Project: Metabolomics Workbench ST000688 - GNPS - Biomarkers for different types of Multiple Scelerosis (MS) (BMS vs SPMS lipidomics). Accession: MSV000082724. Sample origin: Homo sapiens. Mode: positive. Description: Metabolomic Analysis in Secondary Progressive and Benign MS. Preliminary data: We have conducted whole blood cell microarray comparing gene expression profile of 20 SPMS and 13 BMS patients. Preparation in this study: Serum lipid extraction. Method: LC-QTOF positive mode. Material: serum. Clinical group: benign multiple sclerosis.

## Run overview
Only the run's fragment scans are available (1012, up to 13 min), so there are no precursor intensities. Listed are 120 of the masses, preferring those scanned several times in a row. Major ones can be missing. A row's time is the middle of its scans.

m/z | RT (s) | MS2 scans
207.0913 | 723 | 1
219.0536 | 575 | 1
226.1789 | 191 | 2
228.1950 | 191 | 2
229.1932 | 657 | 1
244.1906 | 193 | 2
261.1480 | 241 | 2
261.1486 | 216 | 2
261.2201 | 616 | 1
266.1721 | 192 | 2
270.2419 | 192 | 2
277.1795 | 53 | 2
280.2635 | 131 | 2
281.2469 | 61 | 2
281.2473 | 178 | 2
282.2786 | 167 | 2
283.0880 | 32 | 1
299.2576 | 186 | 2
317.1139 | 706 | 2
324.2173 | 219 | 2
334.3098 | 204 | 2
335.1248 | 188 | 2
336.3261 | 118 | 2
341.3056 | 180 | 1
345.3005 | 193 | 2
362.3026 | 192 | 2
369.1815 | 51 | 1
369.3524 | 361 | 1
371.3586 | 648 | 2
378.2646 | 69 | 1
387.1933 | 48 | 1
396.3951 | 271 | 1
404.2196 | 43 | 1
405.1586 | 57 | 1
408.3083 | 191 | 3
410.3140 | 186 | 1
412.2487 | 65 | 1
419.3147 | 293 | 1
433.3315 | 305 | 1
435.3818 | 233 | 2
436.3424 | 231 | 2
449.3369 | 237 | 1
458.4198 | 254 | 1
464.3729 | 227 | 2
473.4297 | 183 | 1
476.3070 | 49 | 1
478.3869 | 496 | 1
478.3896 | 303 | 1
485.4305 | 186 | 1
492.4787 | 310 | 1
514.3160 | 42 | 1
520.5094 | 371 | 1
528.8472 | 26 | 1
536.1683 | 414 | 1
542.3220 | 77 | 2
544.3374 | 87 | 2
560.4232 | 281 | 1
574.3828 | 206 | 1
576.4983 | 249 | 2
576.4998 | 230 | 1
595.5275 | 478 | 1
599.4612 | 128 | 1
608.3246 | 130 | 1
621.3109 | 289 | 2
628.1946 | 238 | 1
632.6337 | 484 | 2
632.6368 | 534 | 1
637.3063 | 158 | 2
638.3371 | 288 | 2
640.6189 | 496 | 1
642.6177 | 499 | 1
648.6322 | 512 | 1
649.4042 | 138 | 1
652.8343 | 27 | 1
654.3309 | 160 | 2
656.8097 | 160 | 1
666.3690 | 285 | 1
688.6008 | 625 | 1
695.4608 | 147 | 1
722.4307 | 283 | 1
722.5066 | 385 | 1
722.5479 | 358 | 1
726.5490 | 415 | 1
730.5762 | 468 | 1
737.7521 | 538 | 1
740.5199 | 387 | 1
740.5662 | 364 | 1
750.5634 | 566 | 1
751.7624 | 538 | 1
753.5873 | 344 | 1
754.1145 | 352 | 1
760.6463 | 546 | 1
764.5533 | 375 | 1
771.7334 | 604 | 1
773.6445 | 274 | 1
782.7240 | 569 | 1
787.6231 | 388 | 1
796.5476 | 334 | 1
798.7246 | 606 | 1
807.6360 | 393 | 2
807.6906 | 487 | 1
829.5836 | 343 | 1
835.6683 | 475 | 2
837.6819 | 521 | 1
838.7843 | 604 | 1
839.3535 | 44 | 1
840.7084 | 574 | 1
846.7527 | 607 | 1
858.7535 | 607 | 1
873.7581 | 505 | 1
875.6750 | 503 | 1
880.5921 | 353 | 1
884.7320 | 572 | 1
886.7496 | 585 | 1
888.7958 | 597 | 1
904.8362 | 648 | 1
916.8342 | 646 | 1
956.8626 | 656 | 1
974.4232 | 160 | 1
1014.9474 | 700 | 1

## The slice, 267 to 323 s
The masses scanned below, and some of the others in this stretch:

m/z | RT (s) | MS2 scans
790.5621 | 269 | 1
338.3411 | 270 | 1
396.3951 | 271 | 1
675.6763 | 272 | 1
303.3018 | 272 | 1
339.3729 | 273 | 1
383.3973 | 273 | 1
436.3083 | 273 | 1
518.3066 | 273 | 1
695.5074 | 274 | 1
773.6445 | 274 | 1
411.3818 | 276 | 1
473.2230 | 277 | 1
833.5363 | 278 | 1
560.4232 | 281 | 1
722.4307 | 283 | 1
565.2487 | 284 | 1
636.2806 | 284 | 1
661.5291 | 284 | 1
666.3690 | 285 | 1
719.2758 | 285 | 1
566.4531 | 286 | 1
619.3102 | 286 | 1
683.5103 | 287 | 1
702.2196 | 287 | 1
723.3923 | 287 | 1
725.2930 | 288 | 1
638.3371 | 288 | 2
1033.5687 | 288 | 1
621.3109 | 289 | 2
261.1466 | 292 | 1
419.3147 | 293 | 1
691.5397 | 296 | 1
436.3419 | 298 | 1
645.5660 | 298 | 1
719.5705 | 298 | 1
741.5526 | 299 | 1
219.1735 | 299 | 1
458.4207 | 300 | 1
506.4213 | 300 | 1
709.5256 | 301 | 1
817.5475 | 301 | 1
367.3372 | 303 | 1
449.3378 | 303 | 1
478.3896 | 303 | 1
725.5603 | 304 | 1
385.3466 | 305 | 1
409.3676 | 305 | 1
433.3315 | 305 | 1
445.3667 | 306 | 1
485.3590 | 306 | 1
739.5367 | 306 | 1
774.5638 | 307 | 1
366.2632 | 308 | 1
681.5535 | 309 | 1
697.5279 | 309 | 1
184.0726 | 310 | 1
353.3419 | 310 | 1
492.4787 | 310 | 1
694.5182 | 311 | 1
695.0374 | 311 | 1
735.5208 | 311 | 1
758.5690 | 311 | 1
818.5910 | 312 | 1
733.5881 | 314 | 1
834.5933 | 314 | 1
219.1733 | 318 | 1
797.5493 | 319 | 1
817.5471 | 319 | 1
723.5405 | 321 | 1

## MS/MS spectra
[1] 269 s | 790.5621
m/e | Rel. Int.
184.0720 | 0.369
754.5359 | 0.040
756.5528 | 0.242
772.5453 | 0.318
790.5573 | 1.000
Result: Tentative composition C42H81NO10P+. Confidence 0.69.
Assigned peaks:
- m/z 184.0720 C5H15NO4P+
- m/z 754.5359 C42H77NO8P+ (2 H2O lost)
- m/z 772.5453 C42H79NO9P+ (H2O lost)
- m/z 790.5573 precursor

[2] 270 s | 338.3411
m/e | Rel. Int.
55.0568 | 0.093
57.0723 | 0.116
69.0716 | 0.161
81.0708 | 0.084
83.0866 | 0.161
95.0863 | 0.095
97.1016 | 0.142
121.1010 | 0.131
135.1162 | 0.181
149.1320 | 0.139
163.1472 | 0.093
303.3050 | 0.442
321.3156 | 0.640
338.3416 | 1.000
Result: A weak lead: FA 22:1 amide, C22H43NO, [M+H]+. Confidence 0.51.
Assigned peaks:
- m/z 81.0708 C6H9+
- m/z 95.0863 C7H11+
- m/z 97.1016 C7H13+
- m/z 121.1010 C9H13+
- m/z 135.1162 C10H15+
- m/z 149.1320 C11H17+
- m/z 163.1472 C12H19+
- m/z 303.3050 C22H39+ (H2O + NH3 lost)
- m/z 321.3156 C22H41O+ (NH3 lost)
- m/z 338.3416 precursor

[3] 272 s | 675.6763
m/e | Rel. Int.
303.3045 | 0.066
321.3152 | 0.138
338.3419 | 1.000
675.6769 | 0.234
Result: Appears at about the same time as scan 2, and together they fit one molecule, C22H43NO, as [M+H]+ there and [2M+H]+ here. So this ion is probably C44H87N2O2+.
Assigned peaks:
- m/z 303.3045 C22H39+
- m/z 321.3152 C22H41O+
- m/z 338.3419 C22H44NO+
- m/z 675.6769 precursor

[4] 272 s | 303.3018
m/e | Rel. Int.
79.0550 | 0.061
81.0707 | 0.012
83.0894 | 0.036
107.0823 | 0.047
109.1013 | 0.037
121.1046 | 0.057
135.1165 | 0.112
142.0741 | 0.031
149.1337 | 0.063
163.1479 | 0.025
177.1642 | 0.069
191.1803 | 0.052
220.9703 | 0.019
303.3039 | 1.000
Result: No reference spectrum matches. No formula scored well. Low-mass fragments fit 81.0707 C6H9+, 79.0550 C6H7+.

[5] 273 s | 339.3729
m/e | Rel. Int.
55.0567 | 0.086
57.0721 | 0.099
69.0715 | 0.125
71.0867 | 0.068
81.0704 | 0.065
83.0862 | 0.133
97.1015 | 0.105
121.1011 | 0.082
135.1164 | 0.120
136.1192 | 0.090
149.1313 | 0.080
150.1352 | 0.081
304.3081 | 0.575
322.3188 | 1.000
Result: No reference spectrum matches. No formula scored well. Low-mass fragments fit 135.1164 C10H15+, 121.1011 C9H13+, 97.1015 C7H13+, 83.0862 C6H11+, 81.0704 C6H9+.

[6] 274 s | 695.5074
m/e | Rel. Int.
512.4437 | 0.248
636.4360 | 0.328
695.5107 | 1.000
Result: C37H73N2NaO6P+; most likely C37H73N2O6P as [M+Na]+. No structure assigned. Confidence 0.99. Likely class: Sphingolipids.
Assigned peaks:
- m/z 636.4360 C34H64NNaO6P+ (C3H9N lost)
- m/z 695.5107 precursor

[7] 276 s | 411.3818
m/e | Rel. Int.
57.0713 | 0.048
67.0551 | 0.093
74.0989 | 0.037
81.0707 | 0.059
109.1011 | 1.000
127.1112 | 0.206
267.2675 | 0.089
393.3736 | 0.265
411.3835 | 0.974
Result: Composition C26H51O3+; not identified further. Confidence 1.00. Likely class: Fatty Acyls.
Assigned peaks:
- m/z 67.0551 C5H7+
- m/z 81.0707 C6H9+
- m/z 109.1011 C8H13+
- m/z 127.1112 C8H15O+
- m/z 267.2675 C18H35O+
- m/z 393.3736 C26H49O2+ (H2O lost)
- m/z 411.3835 precursor

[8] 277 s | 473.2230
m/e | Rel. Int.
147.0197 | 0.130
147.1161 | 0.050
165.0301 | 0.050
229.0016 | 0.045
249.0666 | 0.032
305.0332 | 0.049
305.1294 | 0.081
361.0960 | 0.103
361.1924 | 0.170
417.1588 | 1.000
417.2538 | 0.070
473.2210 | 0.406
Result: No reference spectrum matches. No formula scored well. Precursor loses C4H8 to 417.1588. Low-mass fragments fit 147.1161 C11H15+.

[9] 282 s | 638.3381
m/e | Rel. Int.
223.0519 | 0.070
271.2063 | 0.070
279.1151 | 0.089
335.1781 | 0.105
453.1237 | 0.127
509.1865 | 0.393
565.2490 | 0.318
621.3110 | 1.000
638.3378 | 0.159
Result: Tentative composition C33H54NO7P2+. Confidence 0.59.
Possible structures for C33H50O7P2 [M+NH4]+ (probability):
- CC(C)(C)c1ccc(OP2OCC3(CO2)COP(=O)(Oc2ccc(C(C)(C)C)cc2C(C)(C)C)OC3)c(C(C)(C)C)c1, p=0.39
- none of these, p=0.61
Assigned peaks:
- m/z 223.0519 C11H12O3P+
- m/z 271.2063 C19H27O+
- m/z 453.1237 C21H27O7P2+
- m/z 509.1865 C25H35O7P2+
- m/z 565.2490 C29H43O7P2+ (C4H11N lost)
- m/z 621.3110 C33H51O7P2+ (NH3 lost)
- m/z 638.3378 precursor

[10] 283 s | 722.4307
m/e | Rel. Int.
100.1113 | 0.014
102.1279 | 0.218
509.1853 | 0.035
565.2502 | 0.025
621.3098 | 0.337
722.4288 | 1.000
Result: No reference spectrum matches. Tentative formulas, best first: C35H64NO14+ 0.14. Low-mass fragments fit 102.1279 C6H16N+.

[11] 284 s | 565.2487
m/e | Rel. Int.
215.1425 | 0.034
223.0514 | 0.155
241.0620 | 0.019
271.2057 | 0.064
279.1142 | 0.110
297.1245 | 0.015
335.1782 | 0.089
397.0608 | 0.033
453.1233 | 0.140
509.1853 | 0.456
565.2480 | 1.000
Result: Tentative composition C29H43O7P2+. Confidence 0.58.
Assigned peaks:
- m/z 215.1425 C15H19O+
- m/z 223.0514 C11H12O3P+
- m/z 241.0620 C11H14O4P+
- m/z 271.2057 C19H27O+
- m/z 279.1142 C15H20O3P+
- m/z 397.0608 C17H19O7P2+
- m/z 453.1233 C21H27O7P2+
- m/z 509.1853 C25H35O7P2+ (C4H8 lost)
- m/z 565.2480 precursor

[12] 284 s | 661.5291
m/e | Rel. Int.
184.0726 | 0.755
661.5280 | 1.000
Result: C36H74N2O6P+; most likely C36H73N2O6P as [M+H]+. No structure assigned. Confidence 0.99. Likely class: Sphingolipids.
Assigned peaks:
- m/z 184.0726 C5H15NO4P+
- m/z 661.5280 precursor

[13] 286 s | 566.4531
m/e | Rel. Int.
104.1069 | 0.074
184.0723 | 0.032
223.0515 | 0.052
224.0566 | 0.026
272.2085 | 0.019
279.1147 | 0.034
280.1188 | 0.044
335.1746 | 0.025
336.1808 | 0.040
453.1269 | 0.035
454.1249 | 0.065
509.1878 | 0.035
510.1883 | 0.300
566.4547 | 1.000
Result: Tentative composition C30H65NO6P+.

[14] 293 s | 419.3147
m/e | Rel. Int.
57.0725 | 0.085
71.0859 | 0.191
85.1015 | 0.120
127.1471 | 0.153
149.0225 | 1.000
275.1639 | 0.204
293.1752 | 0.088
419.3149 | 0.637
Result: Likely Diisononyl phthalate, CC(C)CCCCCCOC(=O)c1ccccc1C(=O)OCCCCCCC(C)C or a close isomer (C26H42O4, [M+H]+). Confidence 0.76. Likely class: Benzene and substituted derivatives.
Assigned peaks:
- m/z 71.0859 C5H11+
- m/z 85.1015 C6H13+
- m/z 127.1471 C9H19+
- m/z 149.0225 C8H5O3+
- m/z 275.1639 C17H23O3+
- m/z 293.1752 C17H25O4+
- m/z 419.3149 precursor

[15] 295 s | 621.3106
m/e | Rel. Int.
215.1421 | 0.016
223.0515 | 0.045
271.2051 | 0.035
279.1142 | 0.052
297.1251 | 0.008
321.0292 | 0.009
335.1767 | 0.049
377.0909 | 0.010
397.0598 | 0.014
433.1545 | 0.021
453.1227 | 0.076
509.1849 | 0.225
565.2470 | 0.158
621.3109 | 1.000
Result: C33H51O7P2+; most likely C33H50O7P2 as [M+H]+. No structure assigned. Confidence 0.94. Likely class: Benzene and substituted derivatives.
Assigned peaks:
- m/z 215.1421 C15H19O+
- m/z 223.0515 C11H12O3P+
- m/z 271.2051 C19H27O+
- m/z 279.1142 C15H20O3P+
- m/z 377.0909 C15H23O7P2+
- m/z 397.0598 C17H19O7P2+
- m/z 433.1545 C19H31O7P2+
- m/z 453.1227 C21H27O7P2+
- m/z 509.1849 C25H35O7P2+
- m/z 565.2470 C29H43O7P2+ (C4H8 lost)
- m/z 621.3109 precursor

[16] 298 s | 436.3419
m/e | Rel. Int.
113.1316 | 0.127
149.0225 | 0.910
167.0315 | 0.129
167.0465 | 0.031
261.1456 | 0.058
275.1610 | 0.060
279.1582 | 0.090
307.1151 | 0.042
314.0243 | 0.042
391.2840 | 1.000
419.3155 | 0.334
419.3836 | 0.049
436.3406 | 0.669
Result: Elutes with scan 14, and the two masses fit one molecule, C26H42O4, as [M+H]+ there and [M+NH4]+ here. So this ion is probably C26H46NO4+.
Assigned peaks:
- m/z 113.1316 C8H17+
- m/z 149.0225 C8H5O3+
- m/z 279.1582 C16H23O4+
- m/z 391.2840 C24H39O4+ (C2H7N lost)
- m/z 419.3155 C26H43O4+ (NH3 lost)
- m/z 436.3406 precursor

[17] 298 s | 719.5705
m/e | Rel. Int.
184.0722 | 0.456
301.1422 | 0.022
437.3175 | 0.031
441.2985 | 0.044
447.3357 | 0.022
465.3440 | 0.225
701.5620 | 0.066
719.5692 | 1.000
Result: C39H80N2O7P+; most likely C39H79N2O7P as [M+H]+. No structure assigned. Confidence 0.91.
Assigned peaks:
- m/z 184.0722 C5H15NO4P+
- m/z 441.2985 C21H46O7P+
- m/z 447.3357 C23H48N2O4P+
- m/z 465.3440 C23H50N2O5P+
- m/z 701.5620 C39H78N2O6P+ (H2O lost)
- m/z 719.5692 precursor

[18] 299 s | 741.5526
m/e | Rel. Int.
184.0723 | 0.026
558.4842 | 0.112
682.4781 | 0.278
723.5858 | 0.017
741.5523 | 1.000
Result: Comes out with scan 17, and the two masses fit one molecule, C39H79N2O7P, as [M+H]+ there and [M+Na]+ here. The ion is then C39H79N2NaO7P+.
Assigned peaks:
- m/z 682.4781 C36H70NNaO7P+ (C3H9N lost)
- m/z 741.5523 precursor

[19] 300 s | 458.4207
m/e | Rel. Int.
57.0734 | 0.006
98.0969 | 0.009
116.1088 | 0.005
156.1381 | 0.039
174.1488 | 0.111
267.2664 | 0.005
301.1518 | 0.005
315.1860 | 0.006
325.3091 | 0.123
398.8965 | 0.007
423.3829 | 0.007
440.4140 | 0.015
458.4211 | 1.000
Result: C27H56NO4+; most likely C27H55NO4 as [M+H]+. No structure assigned. Confidence 0.94.
Possible structures for C27H55NO4 [M+H]+ (probability):
- CCCCCCCCCCCCCCCCCC(=O)OC(C)CN(CC(C)O)CC(C)O (in silico), p=0.10
- none of these, p=0.90
Assigned peaks:
- m/z 98.0969 C6H12N+
- m/z 156.1381 C9H18NO+
- m/z 174.1488 C9H20NO2+
- m/z 267.2664 C18H35O+
- m/z 325.3091 C21H41O2+
- m/z 423.3829 C27H51O3+ (H2O + NH3 lost)
- m/z 458.4211 precursor

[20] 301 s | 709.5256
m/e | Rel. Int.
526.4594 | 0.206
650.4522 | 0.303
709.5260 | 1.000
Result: Lipid SM 33:2;O2 (C38H75N2O6P, [M+Na]+); chains and positions are not fixed. Confidence 1.00.
Assigned peaks:
- m/z 650.4522 C35H66NNaO6P+ (C3H9N lost)
- m/z 709.5260 precursor

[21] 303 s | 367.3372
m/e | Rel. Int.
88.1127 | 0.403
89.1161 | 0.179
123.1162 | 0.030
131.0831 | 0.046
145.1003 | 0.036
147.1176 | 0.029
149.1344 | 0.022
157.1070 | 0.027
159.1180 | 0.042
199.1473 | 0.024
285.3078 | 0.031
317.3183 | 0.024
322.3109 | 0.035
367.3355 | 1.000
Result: Tentative composition C27H43+. Another ion of the same compound would help confirm this.

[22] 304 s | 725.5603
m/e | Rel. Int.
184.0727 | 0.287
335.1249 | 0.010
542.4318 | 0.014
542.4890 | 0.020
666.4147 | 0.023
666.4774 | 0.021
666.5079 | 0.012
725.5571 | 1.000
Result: Lipid SM 36:4;O2 (C41H77N2O6P, [M+H]+); chains and positions are not fixed. Confidence 0.93.
Assigned peaks:
- m/z 184.0727 C5H15NO4P+
- m/z 542.4318 C31H61NO4P+
- m/z 725.5571 precursor

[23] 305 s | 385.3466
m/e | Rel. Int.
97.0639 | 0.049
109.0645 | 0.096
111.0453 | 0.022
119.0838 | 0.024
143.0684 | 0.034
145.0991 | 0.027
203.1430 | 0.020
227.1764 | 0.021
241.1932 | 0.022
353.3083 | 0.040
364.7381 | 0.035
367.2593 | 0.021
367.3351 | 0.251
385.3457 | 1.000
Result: Composition C27H45O+; not identified further. Confidence 1.00. Likely class: Steroids and steroid derivatives.
Possible structures (probability):
- Vitamin D3, C=C1CCC(O)CC1=CC=C1CCCC2(C)C1CCC2C(C)CCCC(C)C as [M+H]+, p=0.07
- 4beta-hydroxy-cholesterol (LMST01010014), CC(C)CCCC(C)C1CCC2C3CC=C4C(O)C(O)CCC4(C)C3CCC12C as [M+H-H2O]+, p=0.04
- none of these, p=0.89
Assigned peaks:
- m/z 97.0639 C6H9O+
- m/z 109.0645 C7H9O+
- m/z 203.1430 C14H19O+
- m/z 241.1932 C18H25+
- m/z 367.3351 C27H43+ (H2O lost)
- m/z 385.3457 precursor

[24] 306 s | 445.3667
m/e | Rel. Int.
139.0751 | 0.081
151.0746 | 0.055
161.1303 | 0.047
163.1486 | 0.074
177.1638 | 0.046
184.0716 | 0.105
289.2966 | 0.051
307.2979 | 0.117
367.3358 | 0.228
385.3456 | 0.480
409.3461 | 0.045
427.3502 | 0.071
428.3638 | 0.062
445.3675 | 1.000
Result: Composition C29H49O3+; not identified further. Confidence 0.91.
Possible structures (probability):
- CC(=O)OC1CC23OC2CCCC3(C)C2CCC3(C)C(C(C)CCCC(C)C)CCC3C12 as [M+H]+, p=0.07
- CC(=O)OC1CC=C(C)C2CCC3(C)C(C(C)CCCC(C)C)CCC3C2CCC(=O)C1 as [M+H]+, p=0.07
- CC(=O)OC1CC2C(=C3CCC(O)CC31C)CCC1(C)C(C(C)CCCC(C)C)CCC21 as [M+H]+, p=0.06
- CC(=O)OC1CCCC23OC2CC2C4CCC(C(C)CCCC(C)C)C4(C)CCC2C13C as [M+H]+, p=0.05
- 5alpha,6beta-dihydroxycholestan-3beta-yl acetate, CC(=O)OC1CCC2(C)C3CCC4(C)C(C(C)CCCC(C)C)CCC4C3CC(O)C2(O)C1 as [M+H-H2O]+, p=0.04
- none of these, p=0.71
Assigned peaks:
- m/z 139.0751 C8H11O2+
- m/z 151.0746 C9H11O2+
- m/z 163.1486 C12H19+
- m/z 177.1638 C13H21+
- m/z 307.2979 C21H39O+
- m/z 367.3358 C27H43+ (C2H6O3 lost)
- m/z 385.3456 C27H45O+ (C2H4O2 lost)
- m/z 409.3461 C29H45O+ (2 H2O lost)
- m/z 428.3638 C29H48O2+•
- m/z 445.3675 precursor

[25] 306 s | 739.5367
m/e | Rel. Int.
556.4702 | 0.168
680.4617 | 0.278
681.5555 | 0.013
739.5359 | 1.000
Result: Likely the lipid SM 34:2;O3 (C39H77N2O7P, [M+Na]+). Confidence 0.89.
Assigned peaks:
- m/z 680.4617 C36H68NNaO7P+ (C3H9N lost)
- m/z 739.5359 precursor

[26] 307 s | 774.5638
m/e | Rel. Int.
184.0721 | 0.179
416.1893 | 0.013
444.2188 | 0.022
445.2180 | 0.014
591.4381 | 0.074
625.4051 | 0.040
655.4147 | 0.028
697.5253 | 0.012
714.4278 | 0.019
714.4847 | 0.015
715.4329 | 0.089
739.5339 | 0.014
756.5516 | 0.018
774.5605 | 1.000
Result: Tentative composition C42H81NO9P+. Confidence 0.76. Likely class: Glycerophospholipids.
Assigned peaks:
- m/z 184.0721 C5H15NO4P+
- m/z 591.4381 C32H64O7P+
- m/z 756.5516 C42H79NO8P+ (H2O lost)
- m/z 774.5605 precursor

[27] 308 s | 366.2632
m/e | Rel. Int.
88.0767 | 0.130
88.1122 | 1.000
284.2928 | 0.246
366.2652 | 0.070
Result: Tentative composition C21H36NO4+. This scan alone may not settle the call. Confidence 0.81.
Assigned peaks:
- m/z 88.0767 C4H10NO+
- m/z 88.1122 C5H14N+
- m/z 366.2652 precursor

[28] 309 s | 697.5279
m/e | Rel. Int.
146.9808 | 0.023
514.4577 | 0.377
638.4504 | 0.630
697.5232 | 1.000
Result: Lipid SM 32:1;O2 (C37H75N2O6P, [M+Na]+); chains and positions are not fixed. Confidence 0.96.
Assigned peaks:
- m/z 638.4504 C34H66NNaO6P+ (C3H9N lost)
- m/z 697.5232 precursor

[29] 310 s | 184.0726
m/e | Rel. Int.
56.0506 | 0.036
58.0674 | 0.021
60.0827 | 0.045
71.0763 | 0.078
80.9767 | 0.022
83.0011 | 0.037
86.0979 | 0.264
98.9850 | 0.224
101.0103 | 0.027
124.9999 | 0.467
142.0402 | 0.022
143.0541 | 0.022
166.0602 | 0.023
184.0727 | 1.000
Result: Level 4: C5H15NO4P+.
Assigned peaks:
- m/z 98.9850 H4O4P+ (C5H11N lost)
- m/z 124.9999 C2H6O4P+ (C3H9N lost)
- m/z 184.0727 precursor

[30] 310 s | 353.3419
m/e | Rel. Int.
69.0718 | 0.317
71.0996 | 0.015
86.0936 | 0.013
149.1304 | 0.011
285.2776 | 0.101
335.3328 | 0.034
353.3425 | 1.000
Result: Composition C23H45O2+; not identified further. This scan alone may not settle the call.

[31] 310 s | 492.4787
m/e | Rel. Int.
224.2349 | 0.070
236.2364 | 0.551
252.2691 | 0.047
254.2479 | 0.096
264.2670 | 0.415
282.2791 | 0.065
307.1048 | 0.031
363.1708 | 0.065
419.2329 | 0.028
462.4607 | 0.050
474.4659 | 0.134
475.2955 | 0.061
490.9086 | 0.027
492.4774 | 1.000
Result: Composition C32H62NO2+; not identified further. Confidence 1.00. Likely class: Sphingolipids.
Assigned peaks:
- m/z 236.2364 C16H30N+
- m/z 252.2691 C17H34N+
- m/z 254.2479 C16H32NO+
- m/z 264.2670 C18H34N+
- m/z 282.2791 C18H36NO+
- m/z 474.4659 C32H60NO+ (H2O lost)
- m/z 492.4774 precursor

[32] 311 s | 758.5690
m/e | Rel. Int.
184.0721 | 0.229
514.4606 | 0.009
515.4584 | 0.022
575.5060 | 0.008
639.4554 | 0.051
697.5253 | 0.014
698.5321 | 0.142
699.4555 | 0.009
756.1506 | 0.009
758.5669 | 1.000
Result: Fragments are those of a phosphatidylcholine. Mass fits PC 34:2, C42H80NO8P, as [M+H]+.
Assigned peaks:
- m/z 184.0721 C5H15NO4P+
- m/z 515.4584 C31H64O3P+
- m/z 758.5669 precursor

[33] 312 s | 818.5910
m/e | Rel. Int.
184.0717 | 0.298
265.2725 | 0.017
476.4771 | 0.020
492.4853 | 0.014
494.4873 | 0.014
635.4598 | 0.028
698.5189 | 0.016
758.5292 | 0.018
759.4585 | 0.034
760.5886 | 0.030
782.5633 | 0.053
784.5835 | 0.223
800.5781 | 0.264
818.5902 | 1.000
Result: A weak lead: PC 36:2;O2, C44H84NO10P, [M+H]+. Confidence 0.53.
Assigned peaks:
- m/z 758.5292 C41H77NO9P+ (C3H8O lost)
- m/z 782.5633 C44H81NO8P+ (2 H2O lost)
- m/z 800.5781 C44H83NO9P+ (H2O lost)
- m/z 818.5902 precursor

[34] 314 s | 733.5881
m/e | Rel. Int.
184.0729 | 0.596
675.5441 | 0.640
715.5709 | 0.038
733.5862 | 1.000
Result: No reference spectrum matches. Tentative formulas, best first: C40H82N2O7P+ 0.30.

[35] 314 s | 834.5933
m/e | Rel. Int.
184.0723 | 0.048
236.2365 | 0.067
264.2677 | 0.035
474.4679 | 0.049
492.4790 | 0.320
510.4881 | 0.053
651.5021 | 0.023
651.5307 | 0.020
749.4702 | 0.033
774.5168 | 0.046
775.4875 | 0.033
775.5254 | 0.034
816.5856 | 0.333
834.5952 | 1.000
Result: A weak lead: Hex2Cer 32:1;O2, C44H83NO13, [M+H]+. Confidence 0.56.
Assigned peaks:
- m/z 236.2365 C16H30N+
- m/z 264.2677 C18H34N+
- m/z 474.4679 C32H60NO+
- m/z 492.4790 C32H62NO2+
- m/z 510.4881 C32H64NO3+
- m/z 651.5021 C35H71O10+
- m/z 651.5307 C43H71O4+
- m/z 774.5168 C41H74O13+•
- m/z 816.5856 C44H82NO12+ (H2O lost)
- m/z 834.5952 precursor

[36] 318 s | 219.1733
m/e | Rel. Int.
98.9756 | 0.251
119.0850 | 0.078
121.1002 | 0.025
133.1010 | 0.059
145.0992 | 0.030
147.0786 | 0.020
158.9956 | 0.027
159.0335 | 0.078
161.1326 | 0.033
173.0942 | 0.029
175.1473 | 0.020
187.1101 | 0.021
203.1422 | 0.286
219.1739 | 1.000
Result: Composition C15H23O+; not identified further. Confidence 1.00.
Assigned peaks:
- m/z 119.0850 C9H11+
- m/z 121.1002 C9H13+ (C6H10O lost)
- m/z 133.1010 C10H13+ (C5H10O lost)
- m/z 161.1326 C12H17+ (C3H6O lost)
- m/z 175.1473 C13H19+ (C2H4O lost)
- m/z 203.1422 C14H19O+ (CH4 lost)
- m/z 219.1739 precursor

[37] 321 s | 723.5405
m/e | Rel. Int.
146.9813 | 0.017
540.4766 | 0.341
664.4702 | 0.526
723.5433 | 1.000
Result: A weak lead: SM 34:2;O2, C39H77N2O6P, [M+Na]+. Confidence 0.55.
Assigned peaks:
- m/z 664.4702 C36H68NNaO6P+ (C3H9N lost)
- m/z 723.5433 precursor

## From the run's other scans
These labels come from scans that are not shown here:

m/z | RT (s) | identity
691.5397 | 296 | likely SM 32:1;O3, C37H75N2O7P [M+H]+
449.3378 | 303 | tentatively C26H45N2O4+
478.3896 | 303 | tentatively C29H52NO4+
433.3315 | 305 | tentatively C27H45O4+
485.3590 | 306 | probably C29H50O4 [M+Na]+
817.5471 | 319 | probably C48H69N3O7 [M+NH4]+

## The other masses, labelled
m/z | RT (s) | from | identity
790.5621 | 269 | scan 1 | tentatively C42H81NO10P+
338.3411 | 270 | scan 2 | tentatively FA 22:1 amide, C22H43NO [M+H]+, usually a lab contaminant
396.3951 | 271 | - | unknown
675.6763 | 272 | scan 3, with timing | probably [2M+H]+ of the molecule that gives 338.3411 (tentatively FA 22:1 amide), usually a lab contaminant
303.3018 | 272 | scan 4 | unknown
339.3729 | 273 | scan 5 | unknown
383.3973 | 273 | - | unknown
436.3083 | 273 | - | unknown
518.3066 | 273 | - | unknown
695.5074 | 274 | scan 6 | probably C37H73N2O6P [M+Na]+
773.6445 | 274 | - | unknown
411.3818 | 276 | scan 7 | C26H51O3+
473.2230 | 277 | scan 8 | unknown
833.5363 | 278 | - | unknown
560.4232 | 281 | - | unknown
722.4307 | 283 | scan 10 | unknown
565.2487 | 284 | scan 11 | tentatively C29H43O7P2+
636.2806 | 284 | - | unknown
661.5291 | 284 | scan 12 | probably C36H73N2O6P [M+H]+
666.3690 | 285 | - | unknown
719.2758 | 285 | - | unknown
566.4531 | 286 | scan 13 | tentatively C30H65NO6P+
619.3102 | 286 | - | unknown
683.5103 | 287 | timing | probably [M+Na]+ of the molecule that gives 661.5291 (C36H73N2O6P)
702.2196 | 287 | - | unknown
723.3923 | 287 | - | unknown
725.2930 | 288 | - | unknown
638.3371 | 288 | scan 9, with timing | probably [M+NH4]+ of the molecule that gives 621.3109 (C33H50O7P2)
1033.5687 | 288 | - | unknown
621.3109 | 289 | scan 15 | probably C33H50O7P2 [M+H]+
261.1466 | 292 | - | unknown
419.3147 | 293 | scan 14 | likely Diisononyl phthalate or an isomer, C26H42O4 [M+H]+, usually a lab contaminant
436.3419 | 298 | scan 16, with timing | probably [M+NH4]+ of the molecule that gives 419.3147 (likely Diisononyl phthalate or an isomer), usually a lab contaminant
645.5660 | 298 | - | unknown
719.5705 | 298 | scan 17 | probably C39H79N2O7P [M+H]+
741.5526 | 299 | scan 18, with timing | probably [M+Na]+ of the molecule that gives 719.5705 (C39H79N2O7P)
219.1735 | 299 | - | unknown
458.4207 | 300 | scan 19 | probably C27H55NO4 [M+H]+
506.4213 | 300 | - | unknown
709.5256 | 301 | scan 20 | SM 33:2;O2, C38H75N2O6P [M+Na]+
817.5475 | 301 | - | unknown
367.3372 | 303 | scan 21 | tentatively C27H43+
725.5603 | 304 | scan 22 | SM 36:4;O2, C41H77N2O6P [M+H]+
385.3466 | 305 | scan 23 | C27H45O+
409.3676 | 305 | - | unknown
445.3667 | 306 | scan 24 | C29H49O3+
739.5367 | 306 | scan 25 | likely SM 34:2;O3, C39H77N2O7P [M+Na]+
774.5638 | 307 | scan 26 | tentatively C42H81NO9P+
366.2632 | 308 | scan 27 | tentatively C21H36NO4+
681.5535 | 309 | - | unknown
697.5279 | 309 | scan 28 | SM 32:1;O2, C37H75N2O6P [M+Na]+
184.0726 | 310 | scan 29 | C5H15NO4P+
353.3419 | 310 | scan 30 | probably C23H45O2+
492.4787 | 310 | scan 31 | C32H62NO2+
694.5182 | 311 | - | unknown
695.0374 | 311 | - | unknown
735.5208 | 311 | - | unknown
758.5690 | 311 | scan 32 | PC 34:2, C42H80NO8P [M+H]+
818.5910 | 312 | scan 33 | tentatively PC 36:2;O2, C44H84NO10P [M+H]+
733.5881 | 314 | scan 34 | unknown
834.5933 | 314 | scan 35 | tentatively Hex2Cer 32:1;O2, C44H83NO13 [M+H]+
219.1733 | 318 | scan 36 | C15H23O+
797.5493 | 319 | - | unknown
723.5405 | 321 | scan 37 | tentatively SM 34:2;O2, C39H77N2O6P [M+Na]+

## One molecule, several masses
- At 270 s, 2 masses probably come from one molecule, tentatively FA 22:1 amide (C22H43NO), usually a lab contaminant: 338.3411 [M+H]+ and 675.6763 [2M+H]+.
- At 284 s, 2 masses probably come from one molecule, C36H73N2O6P: 661.5291 [M+H]+ and 683.5103 [M+Na]+.
- At 289 s, 2 masses probably come from one molecule, C33H50O7P2: 621.3109 [M+H]+ and 638.3371 [M+NH4]+.
- At 293 s, 2 masses probably come from one molecule, likely Diisononyl phthalate or an isomer (C26H42O4), usually a lab contaminant: 419.3147 [M+H]+ and 436.3419 [M+NH4]+.
- At 298 s, 2 masses probably come from one molecule, C39H79N2O7P: 719.5705 [M+H]+ and 741.5526 [M+Na]+.